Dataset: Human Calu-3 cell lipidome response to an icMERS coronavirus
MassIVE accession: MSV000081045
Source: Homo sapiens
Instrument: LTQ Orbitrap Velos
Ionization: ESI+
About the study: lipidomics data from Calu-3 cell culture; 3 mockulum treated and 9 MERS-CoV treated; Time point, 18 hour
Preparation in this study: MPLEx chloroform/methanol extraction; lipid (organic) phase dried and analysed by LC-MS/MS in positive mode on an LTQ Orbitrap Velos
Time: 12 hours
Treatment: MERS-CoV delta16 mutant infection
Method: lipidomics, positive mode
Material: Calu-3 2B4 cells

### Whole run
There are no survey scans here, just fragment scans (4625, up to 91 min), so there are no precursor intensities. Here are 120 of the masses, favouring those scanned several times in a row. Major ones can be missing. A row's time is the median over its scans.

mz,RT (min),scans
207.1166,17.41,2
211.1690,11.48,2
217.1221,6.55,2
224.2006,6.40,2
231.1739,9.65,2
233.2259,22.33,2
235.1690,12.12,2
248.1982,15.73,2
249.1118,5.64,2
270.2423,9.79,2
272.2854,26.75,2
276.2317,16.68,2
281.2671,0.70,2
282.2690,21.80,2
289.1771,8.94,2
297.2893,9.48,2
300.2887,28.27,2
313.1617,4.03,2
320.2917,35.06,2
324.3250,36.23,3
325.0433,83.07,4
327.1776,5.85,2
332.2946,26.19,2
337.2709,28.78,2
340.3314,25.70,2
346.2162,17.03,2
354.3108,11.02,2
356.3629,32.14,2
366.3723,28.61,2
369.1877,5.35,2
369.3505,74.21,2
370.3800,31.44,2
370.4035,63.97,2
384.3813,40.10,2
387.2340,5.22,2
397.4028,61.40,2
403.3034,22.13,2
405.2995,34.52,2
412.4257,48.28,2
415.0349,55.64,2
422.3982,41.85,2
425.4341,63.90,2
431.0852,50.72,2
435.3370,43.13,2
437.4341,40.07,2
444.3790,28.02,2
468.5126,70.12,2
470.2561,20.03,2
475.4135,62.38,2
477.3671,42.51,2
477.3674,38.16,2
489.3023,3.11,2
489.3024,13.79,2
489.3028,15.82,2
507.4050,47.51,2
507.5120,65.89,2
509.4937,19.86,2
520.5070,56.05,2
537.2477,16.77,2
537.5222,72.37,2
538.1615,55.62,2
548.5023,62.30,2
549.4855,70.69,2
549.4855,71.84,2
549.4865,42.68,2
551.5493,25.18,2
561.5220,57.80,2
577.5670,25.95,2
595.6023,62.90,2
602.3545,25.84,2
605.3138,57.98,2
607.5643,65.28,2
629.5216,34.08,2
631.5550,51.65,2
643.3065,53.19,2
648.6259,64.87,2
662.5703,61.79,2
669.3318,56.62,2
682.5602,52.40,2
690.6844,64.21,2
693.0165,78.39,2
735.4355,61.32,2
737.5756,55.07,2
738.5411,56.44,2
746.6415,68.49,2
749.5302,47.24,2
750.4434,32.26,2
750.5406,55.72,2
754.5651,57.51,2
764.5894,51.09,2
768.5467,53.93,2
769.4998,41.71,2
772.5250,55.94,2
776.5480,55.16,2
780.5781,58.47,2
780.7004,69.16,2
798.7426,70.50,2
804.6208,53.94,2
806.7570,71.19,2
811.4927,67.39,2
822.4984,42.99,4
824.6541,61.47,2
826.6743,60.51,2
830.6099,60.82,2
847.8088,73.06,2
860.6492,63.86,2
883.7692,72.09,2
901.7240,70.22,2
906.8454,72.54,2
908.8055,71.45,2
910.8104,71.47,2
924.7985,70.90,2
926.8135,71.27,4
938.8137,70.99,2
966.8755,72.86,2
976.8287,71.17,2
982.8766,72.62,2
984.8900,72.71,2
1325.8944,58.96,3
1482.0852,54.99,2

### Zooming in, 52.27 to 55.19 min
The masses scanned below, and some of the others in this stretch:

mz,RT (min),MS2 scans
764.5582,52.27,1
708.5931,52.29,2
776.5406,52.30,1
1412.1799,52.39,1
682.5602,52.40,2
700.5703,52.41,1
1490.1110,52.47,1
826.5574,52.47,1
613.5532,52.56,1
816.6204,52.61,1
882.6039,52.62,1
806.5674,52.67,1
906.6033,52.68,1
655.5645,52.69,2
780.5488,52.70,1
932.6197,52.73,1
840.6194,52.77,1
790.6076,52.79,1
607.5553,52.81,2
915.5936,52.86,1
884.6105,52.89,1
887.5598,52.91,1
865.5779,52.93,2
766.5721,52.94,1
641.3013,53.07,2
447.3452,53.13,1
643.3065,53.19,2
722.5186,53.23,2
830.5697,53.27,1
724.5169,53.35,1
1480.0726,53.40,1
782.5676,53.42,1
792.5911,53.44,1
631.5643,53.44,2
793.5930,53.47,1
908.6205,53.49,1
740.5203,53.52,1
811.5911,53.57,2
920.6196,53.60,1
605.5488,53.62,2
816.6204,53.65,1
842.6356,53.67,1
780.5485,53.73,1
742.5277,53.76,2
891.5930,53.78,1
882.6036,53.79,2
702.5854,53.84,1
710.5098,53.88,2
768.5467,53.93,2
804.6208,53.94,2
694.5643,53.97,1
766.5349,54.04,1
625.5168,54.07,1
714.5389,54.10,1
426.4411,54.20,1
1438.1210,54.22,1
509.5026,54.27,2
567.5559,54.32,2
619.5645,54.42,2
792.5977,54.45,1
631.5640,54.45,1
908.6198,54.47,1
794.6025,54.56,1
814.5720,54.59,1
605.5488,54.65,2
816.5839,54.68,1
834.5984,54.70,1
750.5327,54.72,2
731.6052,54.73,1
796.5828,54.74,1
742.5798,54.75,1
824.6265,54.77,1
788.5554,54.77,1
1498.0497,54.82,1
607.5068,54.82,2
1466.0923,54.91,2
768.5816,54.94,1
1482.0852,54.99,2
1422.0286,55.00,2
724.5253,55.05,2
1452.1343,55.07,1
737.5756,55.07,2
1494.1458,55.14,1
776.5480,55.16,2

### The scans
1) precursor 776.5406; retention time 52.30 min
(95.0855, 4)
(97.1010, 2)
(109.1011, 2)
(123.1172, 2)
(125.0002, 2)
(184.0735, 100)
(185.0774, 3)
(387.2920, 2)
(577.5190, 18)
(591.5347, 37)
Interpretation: PS 35:1, C41H78NO10P, [M+H]+; phosphatidylserine by its class-specific fragments.
Peak assignments: 577.5190 = C37H69O4+ (loss of C4H10NO6P); 591.5347 = C38H71O4+ (loss of C3H8NO6P)

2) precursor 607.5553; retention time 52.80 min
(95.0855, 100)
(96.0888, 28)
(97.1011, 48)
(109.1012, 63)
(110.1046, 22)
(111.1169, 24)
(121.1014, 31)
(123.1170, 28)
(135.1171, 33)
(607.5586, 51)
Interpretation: Small ions: 135.1171 C10H15+, 123.1170 C9H15+, 121.1014 C9H13+, 111.1169 C8H15+, 109.1012 C8H13+, 97.1011 C7H13+, 95.0855 C7H11+. Tentative formulas, best first: C41H71N2O+, score 0.10.

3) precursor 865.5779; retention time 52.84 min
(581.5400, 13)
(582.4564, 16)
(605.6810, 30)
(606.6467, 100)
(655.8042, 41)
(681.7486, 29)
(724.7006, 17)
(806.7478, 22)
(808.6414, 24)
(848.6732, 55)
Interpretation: Best ion formula, uncertain: C45H86O13P+. This ion alone may not settle the call. Much of the strong signal is not assigned to this ion.

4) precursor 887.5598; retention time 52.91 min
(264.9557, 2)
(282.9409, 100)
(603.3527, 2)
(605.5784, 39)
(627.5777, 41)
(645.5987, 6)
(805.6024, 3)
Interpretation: Best ion formula, uncertain: C45H85NaO13P+. A better scan would help confirm this. Much of the strong signal is not assigned to this ion.

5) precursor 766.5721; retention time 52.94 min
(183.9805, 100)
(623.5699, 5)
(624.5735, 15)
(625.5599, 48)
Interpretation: Best ion formula, uncertain: C44H81NO7P+. A better scan would help confirm this. Estimated probability 0.72.
Peak assignments: 624.5735 = C42H74NO2+ (loss of C2H7O5P)

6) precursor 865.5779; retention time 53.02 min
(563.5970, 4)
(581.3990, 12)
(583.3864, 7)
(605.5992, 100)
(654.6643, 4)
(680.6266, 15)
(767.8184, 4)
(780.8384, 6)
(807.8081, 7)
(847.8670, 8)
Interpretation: Best ion formula, uncertain: C45H86O13P+. This ion alone may not settle the call.

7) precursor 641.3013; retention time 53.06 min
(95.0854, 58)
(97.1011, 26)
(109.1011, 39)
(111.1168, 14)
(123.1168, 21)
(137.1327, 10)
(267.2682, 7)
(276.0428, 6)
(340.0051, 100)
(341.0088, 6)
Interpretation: Small ions: 137.1327 C10H17+, 123.1168 C9H15+, 111.1168 C8H15+, 109.1011 C8H13+, 97.1011 C7H13+, 95.0854 C7H11+.

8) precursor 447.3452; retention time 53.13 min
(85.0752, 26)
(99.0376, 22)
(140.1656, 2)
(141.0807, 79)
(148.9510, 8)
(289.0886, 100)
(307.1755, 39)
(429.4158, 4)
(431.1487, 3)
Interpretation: Best ion formula, uncertain: C28H47O4+. A better scan would help confirm this. Much of the strong signal is not assigned to this ion.

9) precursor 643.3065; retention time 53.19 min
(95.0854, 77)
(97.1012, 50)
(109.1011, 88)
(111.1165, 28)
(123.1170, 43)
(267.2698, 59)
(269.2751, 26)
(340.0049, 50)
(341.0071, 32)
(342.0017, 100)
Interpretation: Small ions: 123.1170 C9H15+, 111.1165 C8H15+, 109.1011 C8H13+, 97.1012 C7H13+, 95.0854 C7H11+. Tentative formulas, best first: C28H52O14P+, score 0.37; C33H48NaO11+, score 0.12.

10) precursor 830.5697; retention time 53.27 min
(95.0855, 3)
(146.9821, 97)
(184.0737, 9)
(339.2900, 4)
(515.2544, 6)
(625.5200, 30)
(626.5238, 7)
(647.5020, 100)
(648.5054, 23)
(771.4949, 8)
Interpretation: C46H82NNaO8P+; most likely C46H82NO8P as [M+Na]+. No structure assigned. Estimated probability 0.77. Likely class: Glycerophospholipids.
Peak assignments: 146.9821 = C2H5NaO4P+; 339.2900 = C21H39O3+; 515.2544 = C27H41NaO6P+; 625.5200 = C41H69O4+; 771.4949 = C43H73NaO8P+ (loss of C3H9N)

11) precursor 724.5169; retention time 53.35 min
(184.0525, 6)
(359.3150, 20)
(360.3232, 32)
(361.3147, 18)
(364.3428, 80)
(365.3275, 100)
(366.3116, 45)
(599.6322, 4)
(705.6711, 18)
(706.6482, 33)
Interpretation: Best ion formula, uncertain: C41H73NO7P+. The selected precursor is its M+2 isotope peak.

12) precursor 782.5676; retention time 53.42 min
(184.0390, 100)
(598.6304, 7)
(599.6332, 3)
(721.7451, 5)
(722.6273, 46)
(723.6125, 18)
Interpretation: Likely the lipid PC 36:4 (C44H80NO8P, [M+H]+). Estimated probability 0.85.
Peak assignments: 184.0390 = C11H6NO2+; 598.6304 = C42H80N+ (loss of C2HO8P)

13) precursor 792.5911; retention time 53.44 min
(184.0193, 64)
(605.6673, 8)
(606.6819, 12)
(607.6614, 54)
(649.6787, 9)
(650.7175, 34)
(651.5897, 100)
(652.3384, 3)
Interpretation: Best ion formula, uncertain: C46H83NO7P+. A better scan would help confirm this. Much of the strong signal is not assigned to this ion.

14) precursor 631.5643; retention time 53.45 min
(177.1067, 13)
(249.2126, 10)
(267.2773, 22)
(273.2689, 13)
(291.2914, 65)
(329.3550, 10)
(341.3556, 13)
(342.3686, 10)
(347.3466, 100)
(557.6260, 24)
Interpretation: The ion is C41H75O4+. A better scan would help confirm this. Much of the strong signal is not assigned to this ion.

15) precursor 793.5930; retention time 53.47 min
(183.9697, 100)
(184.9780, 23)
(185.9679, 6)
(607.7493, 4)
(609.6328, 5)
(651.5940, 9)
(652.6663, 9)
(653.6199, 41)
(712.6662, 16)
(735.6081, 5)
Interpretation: Best ion formula, uncertain: C46H83NO7P+. The selected precursor is its M+1 isotope peak.

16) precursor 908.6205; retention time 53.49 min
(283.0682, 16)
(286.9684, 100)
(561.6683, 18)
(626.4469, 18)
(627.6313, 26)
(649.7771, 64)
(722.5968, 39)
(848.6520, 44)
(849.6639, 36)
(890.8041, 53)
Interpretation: Best ion formula, uncertain: C47H91NO13P+.

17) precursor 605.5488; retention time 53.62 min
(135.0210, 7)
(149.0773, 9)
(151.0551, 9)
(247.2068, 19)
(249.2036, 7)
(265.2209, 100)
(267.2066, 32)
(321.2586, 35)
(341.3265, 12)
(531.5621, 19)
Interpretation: The ion is C39H73O4+. A better scan would help confirm this.

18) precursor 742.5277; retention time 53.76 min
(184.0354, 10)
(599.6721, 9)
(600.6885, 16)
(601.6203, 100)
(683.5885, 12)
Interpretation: Best ion formula, uncertain: C41H75NO8P+. The selected precursor is its M+2 isotope peak.

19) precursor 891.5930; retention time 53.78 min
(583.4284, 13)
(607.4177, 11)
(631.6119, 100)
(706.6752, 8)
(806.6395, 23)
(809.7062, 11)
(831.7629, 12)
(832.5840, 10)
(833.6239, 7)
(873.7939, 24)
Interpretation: Best ion formula, uncertain: C47H88O13P+. This ion alone may not settle the call.

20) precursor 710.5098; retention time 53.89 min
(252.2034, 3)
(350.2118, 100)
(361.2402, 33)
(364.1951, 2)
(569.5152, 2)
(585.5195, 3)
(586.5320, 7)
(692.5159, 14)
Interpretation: The ion is C40H73NO7P+. Estimated probability 0.96. Likely class: Glycerophospholipids. A better scan would help confirm this.
Peak assignments: 350.2118 = C23H28NO2+; 361.2402 = C25H31NO+•

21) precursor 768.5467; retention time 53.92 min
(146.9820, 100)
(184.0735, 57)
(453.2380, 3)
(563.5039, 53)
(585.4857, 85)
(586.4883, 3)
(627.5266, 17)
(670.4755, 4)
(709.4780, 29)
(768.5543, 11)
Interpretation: Best ion formula, uncertain: C41H80NNaO8P+. Estimated probability 0.74. Likely class: Glycerophospholipids.
Peak assignments: 146.9820 = C2H5NaO4P+; 585.4857 = C36H66NaO4+ (loss of C5H14NO4P); 709.4780 = C38H71NaO8P+ (loss of C3H9N); 768.5543 = C41H80NNaO8P+ precursor

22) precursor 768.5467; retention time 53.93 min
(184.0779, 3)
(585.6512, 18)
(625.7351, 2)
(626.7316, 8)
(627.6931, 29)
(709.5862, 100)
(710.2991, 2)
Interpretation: Best ion formula, uncertain: C41H80NNaO8P+. A better scan would help confirm this.

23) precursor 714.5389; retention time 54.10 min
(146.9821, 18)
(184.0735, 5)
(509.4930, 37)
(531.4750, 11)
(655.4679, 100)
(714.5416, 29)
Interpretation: Likely the lipid PC O-30:0 (C38H78NO7P, [M+Na]+). Estimated probability 0.89.
Peak assignments: 146.9821 = C2H5NaO4P+; 509.4930 = C33H65O3+; 531.4750 = C33H64NaO3+ (loss of C5H14NO4P); 655.4679 = C35H69NaO7P+ (loss of C3H9N); 714.5416 = C38H78NNaO7P+ precursor

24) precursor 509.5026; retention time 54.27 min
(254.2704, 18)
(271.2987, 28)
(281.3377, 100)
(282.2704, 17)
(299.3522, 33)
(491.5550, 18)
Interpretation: The ion is C32H65N2O2+. A better scan would help confirm this. Much of the strong signal is not assigned to this ion.

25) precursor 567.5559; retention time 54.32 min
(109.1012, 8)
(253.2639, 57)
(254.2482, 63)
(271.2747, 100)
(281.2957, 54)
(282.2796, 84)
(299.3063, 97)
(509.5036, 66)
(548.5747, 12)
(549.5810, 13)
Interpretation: Likely inorganic or metal-containing ion. A better scan would help confirm this. Estimated probability 0.78.

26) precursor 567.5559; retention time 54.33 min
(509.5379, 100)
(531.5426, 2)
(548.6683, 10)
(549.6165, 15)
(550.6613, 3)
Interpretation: Likely inorganic or metal-containing ion. A better scan would help confirm this. Estimated probability 0.78.

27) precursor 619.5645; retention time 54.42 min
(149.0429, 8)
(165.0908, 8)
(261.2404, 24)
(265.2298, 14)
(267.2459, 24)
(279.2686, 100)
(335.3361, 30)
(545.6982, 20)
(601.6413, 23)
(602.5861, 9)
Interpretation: Best ion formula, uncertain: C40H75O4+.

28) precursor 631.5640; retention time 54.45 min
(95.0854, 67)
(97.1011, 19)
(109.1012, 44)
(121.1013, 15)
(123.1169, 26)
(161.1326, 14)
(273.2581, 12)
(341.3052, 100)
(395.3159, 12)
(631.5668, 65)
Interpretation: C41H75O4+; most likely C41H76O5 as [M+H-H2O]+. No structure assigned. Estimated probability 0.91.
Peak assignments: 95.0854 = C7H11+; 97.1011 = C7H13+; 109.1012 = C8H13+; 121.1013 = C9H13+; 123.1169 = C9H15+; 161.1326 = C12H17+; 273.2581 = C20H33+; 341.3052 = C21H41O3+; 395.3159 = C24H43O4+; 631.5668 = C41H75O4+ precursor

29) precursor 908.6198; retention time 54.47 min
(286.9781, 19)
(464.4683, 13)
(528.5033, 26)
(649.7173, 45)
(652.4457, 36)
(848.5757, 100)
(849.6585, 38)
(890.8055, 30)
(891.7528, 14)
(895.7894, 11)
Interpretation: A weak lead: PI 38:2, C47H87O13P, [M+NH4]+.

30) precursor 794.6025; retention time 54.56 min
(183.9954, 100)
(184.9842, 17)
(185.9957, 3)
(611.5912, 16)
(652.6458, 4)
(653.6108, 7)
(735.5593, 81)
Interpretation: Likely the lipid PC O-38:5 (C46H84NO7P, [M+H]+). A better scan would help confirm this. Estimated probability 0.78.
Peak assignments: 184.9842 = C3H6O7P+; 735.5593 = C43H78NO6P+•

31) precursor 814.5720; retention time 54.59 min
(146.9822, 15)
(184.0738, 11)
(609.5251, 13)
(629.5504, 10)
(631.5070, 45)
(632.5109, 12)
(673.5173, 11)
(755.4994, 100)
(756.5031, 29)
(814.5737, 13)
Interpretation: Likely the lipid PC O-38:6 (C46H82NO7P, [M+Na]+). Estimated probability 0.80.
Peak assignments: 146.9822 = C2H5NaO4P+; 609.5251 = C41H69O3+; 755.4994 = C43H73NaO7P+ (loss of C3H9N); 814.5737 = C46H82NNaO7P+ precursor

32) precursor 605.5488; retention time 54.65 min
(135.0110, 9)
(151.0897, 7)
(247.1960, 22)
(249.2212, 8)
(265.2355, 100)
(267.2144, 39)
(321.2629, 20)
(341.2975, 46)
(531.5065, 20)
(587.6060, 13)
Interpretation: The ion is C39H73O4+. A better scan would help confirm this.

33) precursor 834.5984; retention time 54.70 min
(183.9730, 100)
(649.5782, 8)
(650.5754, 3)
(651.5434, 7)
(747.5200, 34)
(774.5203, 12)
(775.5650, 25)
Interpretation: Best ion formula, uncertain: C48H85NO8P+. A better scan would help confirm this. Much of the strong signal is not assigned to this ion.

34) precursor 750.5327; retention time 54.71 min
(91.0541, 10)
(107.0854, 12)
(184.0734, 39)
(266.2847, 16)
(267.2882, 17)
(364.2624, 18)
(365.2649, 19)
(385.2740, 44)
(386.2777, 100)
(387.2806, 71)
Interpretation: Small ions: 107.0854 C8H11+, 91.0541 C7H7+.

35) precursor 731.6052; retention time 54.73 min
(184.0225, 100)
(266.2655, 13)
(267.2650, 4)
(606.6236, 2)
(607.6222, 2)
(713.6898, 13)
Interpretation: The ion is C41H84N2O6P+. A better scan would help confirm this.

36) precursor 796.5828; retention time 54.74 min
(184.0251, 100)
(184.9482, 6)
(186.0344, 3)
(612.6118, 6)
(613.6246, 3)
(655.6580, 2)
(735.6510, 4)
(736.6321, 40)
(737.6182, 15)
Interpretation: Best ion formula, uncertain: C45H83NO8P+.
Peak assignments: 184.0251 = C7H6NO5+; 184.9482 = C2H2O8P+

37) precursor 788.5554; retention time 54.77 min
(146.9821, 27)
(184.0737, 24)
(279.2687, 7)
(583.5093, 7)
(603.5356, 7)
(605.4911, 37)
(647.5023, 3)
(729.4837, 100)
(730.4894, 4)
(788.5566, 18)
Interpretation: Likely the lipid PC O-36:5 (C44H80NO7P, [M+Na]+). Estimated probability 0.90.
Peak assignments: 146.9821 = C2H5NaO4P+; 279.2687 = C19H35O+; 583.5093 = C39H67O3+; 603.5356 = C39H71O4+ (loss of C5H9NNaO3P); 729.4837 = C41H71NaO7P+ (loss of C3H9N); 788.5566 = C44H80NNaO7P+ precursor

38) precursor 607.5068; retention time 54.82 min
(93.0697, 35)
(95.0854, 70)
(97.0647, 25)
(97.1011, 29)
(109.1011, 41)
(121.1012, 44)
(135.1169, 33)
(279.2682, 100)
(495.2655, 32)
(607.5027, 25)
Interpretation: Best ion formula, uncertain: C41H67O3+.
Peak assignments: 93.0697 = C7H9+; 95.0854 = C7H11+; 97.0647 = C6H9O+; 97.1011 = C7H13+; 109.1011 = C8H13+; 121.1012 = C9H13+; 135.1169 = C10H15+; 279.2682 = C19H35O+; 607.5027 = C41H67O3+ precursor

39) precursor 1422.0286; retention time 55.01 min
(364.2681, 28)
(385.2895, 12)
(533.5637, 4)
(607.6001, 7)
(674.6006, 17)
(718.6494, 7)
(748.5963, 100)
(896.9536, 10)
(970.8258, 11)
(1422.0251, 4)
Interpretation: Best ion formula, uncertain: C78H148N2NaO14P2+. This ion alone may not settle the call. Much of the strong signal is not assigned to this ion.

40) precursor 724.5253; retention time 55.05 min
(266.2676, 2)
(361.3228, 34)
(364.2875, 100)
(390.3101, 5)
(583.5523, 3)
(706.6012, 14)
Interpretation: Best ion formula, uncertain: C41H75NO7P+. A better scan would help confirm this.

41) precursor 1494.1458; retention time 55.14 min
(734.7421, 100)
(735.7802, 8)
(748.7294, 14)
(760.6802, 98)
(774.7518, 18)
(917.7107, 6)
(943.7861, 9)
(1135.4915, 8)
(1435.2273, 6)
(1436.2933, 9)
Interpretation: Best ion formula, uncertain: C80H164N2NaO16P2+. This ion alone may not settle the call. Much of the strong signal is not assigned to this ion.

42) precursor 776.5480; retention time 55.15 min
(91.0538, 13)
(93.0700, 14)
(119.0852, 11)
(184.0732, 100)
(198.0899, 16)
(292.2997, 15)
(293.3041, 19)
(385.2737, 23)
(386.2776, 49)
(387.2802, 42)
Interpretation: Best ion formula, uncertain: C45H77NO7P+. The selected precursor is its M+2 isotope peak. Estimated probability 0.60.

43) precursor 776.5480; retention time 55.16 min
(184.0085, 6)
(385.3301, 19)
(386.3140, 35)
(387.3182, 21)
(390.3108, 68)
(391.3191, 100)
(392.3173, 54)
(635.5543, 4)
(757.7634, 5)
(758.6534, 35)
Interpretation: Best ion formula, uncertain: C45H77NO7P+. The selected precursor is its M+2 isotope peak.

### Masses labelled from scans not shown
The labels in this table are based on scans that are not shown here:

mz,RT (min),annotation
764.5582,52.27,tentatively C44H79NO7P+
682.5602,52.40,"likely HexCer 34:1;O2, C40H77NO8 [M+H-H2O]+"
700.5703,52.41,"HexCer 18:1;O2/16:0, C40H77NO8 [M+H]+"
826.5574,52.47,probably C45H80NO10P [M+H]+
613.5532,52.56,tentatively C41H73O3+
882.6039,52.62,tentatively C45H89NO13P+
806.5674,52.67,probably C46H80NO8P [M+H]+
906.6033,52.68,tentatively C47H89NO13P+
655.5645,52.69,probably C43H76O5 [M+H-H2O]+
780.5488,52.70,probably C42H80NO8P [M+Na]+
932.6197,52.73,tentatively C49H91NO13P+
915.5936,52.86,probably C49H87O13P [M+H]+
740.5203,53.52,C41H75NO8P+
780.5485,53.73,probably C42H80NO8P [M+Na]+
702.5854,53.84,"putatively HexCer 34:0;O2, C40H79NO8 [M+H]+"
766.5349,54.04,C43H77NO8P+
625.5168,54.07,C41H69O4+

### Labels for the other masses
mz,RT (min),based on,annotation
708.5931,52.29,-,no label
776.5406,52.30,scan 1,"PS 35:1, C41H78NO10P [M+H]+"
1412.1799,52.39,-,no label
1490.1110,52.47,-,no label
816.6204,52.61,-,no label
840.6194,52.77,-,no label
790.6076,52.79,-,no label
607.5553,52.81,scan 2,no label
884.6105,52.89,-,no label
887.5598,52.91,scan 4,tentatively C45H85NaO13P+ (the spectrum may be mixed)
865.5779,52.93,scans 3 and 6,tentatively C45H86O13P+ (the spectrum may be mixed)
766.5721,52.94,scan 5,tentatively C44H81NO7P+
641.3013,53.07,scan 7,no label
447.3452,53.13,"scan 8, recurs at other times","tentatively C28H47O4+ (the spectrum may be mixed) (perhaps background, or a peak's tail)"
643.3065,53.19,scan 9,no label
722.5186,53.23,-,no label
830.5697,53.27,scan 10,probably C46H82NO8P [M+Na]+
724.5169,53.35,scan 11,perhaps an isotope peak of C41H73NO7P+
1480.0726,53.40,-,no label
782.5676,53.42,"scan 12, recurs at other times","likely PC 36:4, C44H80NO8P [M+H]+ (perhaps background, or a peak's tail)"
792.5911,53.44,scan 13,tentatively C46H83NO7P+ (the spectrum may be mixed)
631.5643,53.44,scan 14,probably C41H75O4+ (the spectrum may be mixed)
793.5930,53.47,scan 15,perhaps an isotope peak of C46H83NO7P+
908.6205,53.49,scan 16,tentatively C47H91NO13P+
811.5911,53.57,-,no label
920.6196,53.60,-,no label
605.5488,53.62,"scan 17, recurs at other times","probably C39H73O4+ (perhaps background, or a peak's tail)"
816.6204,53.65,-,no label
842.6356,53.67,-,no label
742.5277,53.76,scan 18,perhaps an isotope peak of C41H75NO8P+
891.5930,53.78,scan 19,tentatively C47H88O13P+
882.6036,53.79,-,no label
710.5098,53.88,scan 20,probably C40H73NO7P+
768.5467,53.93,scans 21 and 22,tentatively C41H80NNaO8P+
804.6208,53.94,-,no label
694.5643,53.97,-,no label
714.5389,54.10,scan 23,"likely PC O-30:0, C38H78NO7P [M+Na]+"
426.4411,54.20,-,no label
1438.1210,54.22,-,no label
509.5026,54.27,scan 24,probably C32H65N2O2+ (the spectrum may be mixed)
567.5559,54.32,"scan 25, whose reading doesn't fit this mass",no label
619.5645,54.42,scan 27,tentatively C40H75O4+
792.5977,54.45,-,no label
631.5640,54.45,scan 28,probably C41H76O5 [M+H-H2O]+
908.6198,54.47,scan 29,"tentatively PI 38:2, C47H87O13P [M+NH4]+"
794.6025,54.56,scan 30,"likely PC O-38:5, C46H84NO7P [M+H]+"
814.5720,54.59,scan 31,"likely PC O-38:6, C46H82NO7P [M+Na]+"
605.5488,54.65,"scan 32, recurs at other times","probably C39H73O4+ (perhaps background, or a peak's tail)"
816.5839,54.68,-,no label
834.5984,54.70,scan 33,tentatively C48H85NO8P+ (the spectrum may be mixed)
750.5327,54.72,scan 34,no label
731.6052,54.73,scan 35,probably C41H84N2O6P+
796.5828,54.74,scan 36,tentatively C45H83NO8P+
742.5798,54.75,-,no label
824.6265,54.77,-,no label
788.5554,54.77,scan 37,"likely PC O-36:5, C44H80NO7P [M+Na]+"
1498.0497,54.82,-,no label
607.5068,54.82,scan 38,tentatively C41H67O3+
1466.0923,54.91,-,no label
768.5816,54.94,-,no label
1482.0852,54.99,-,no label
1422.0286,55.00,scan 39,tentatively C78H148N2NaO14P2+ (the spectrum may be mixed)
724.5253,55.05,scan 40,tentatively C41H75NO7P+
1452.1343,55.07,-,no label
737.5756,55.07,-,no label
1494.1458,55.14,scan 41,tentatively C80H164N2NaO16P2+ (the spectrum may be mixed)
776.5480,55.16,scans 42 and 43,perhaps an isotope peak of C45H77NO7P+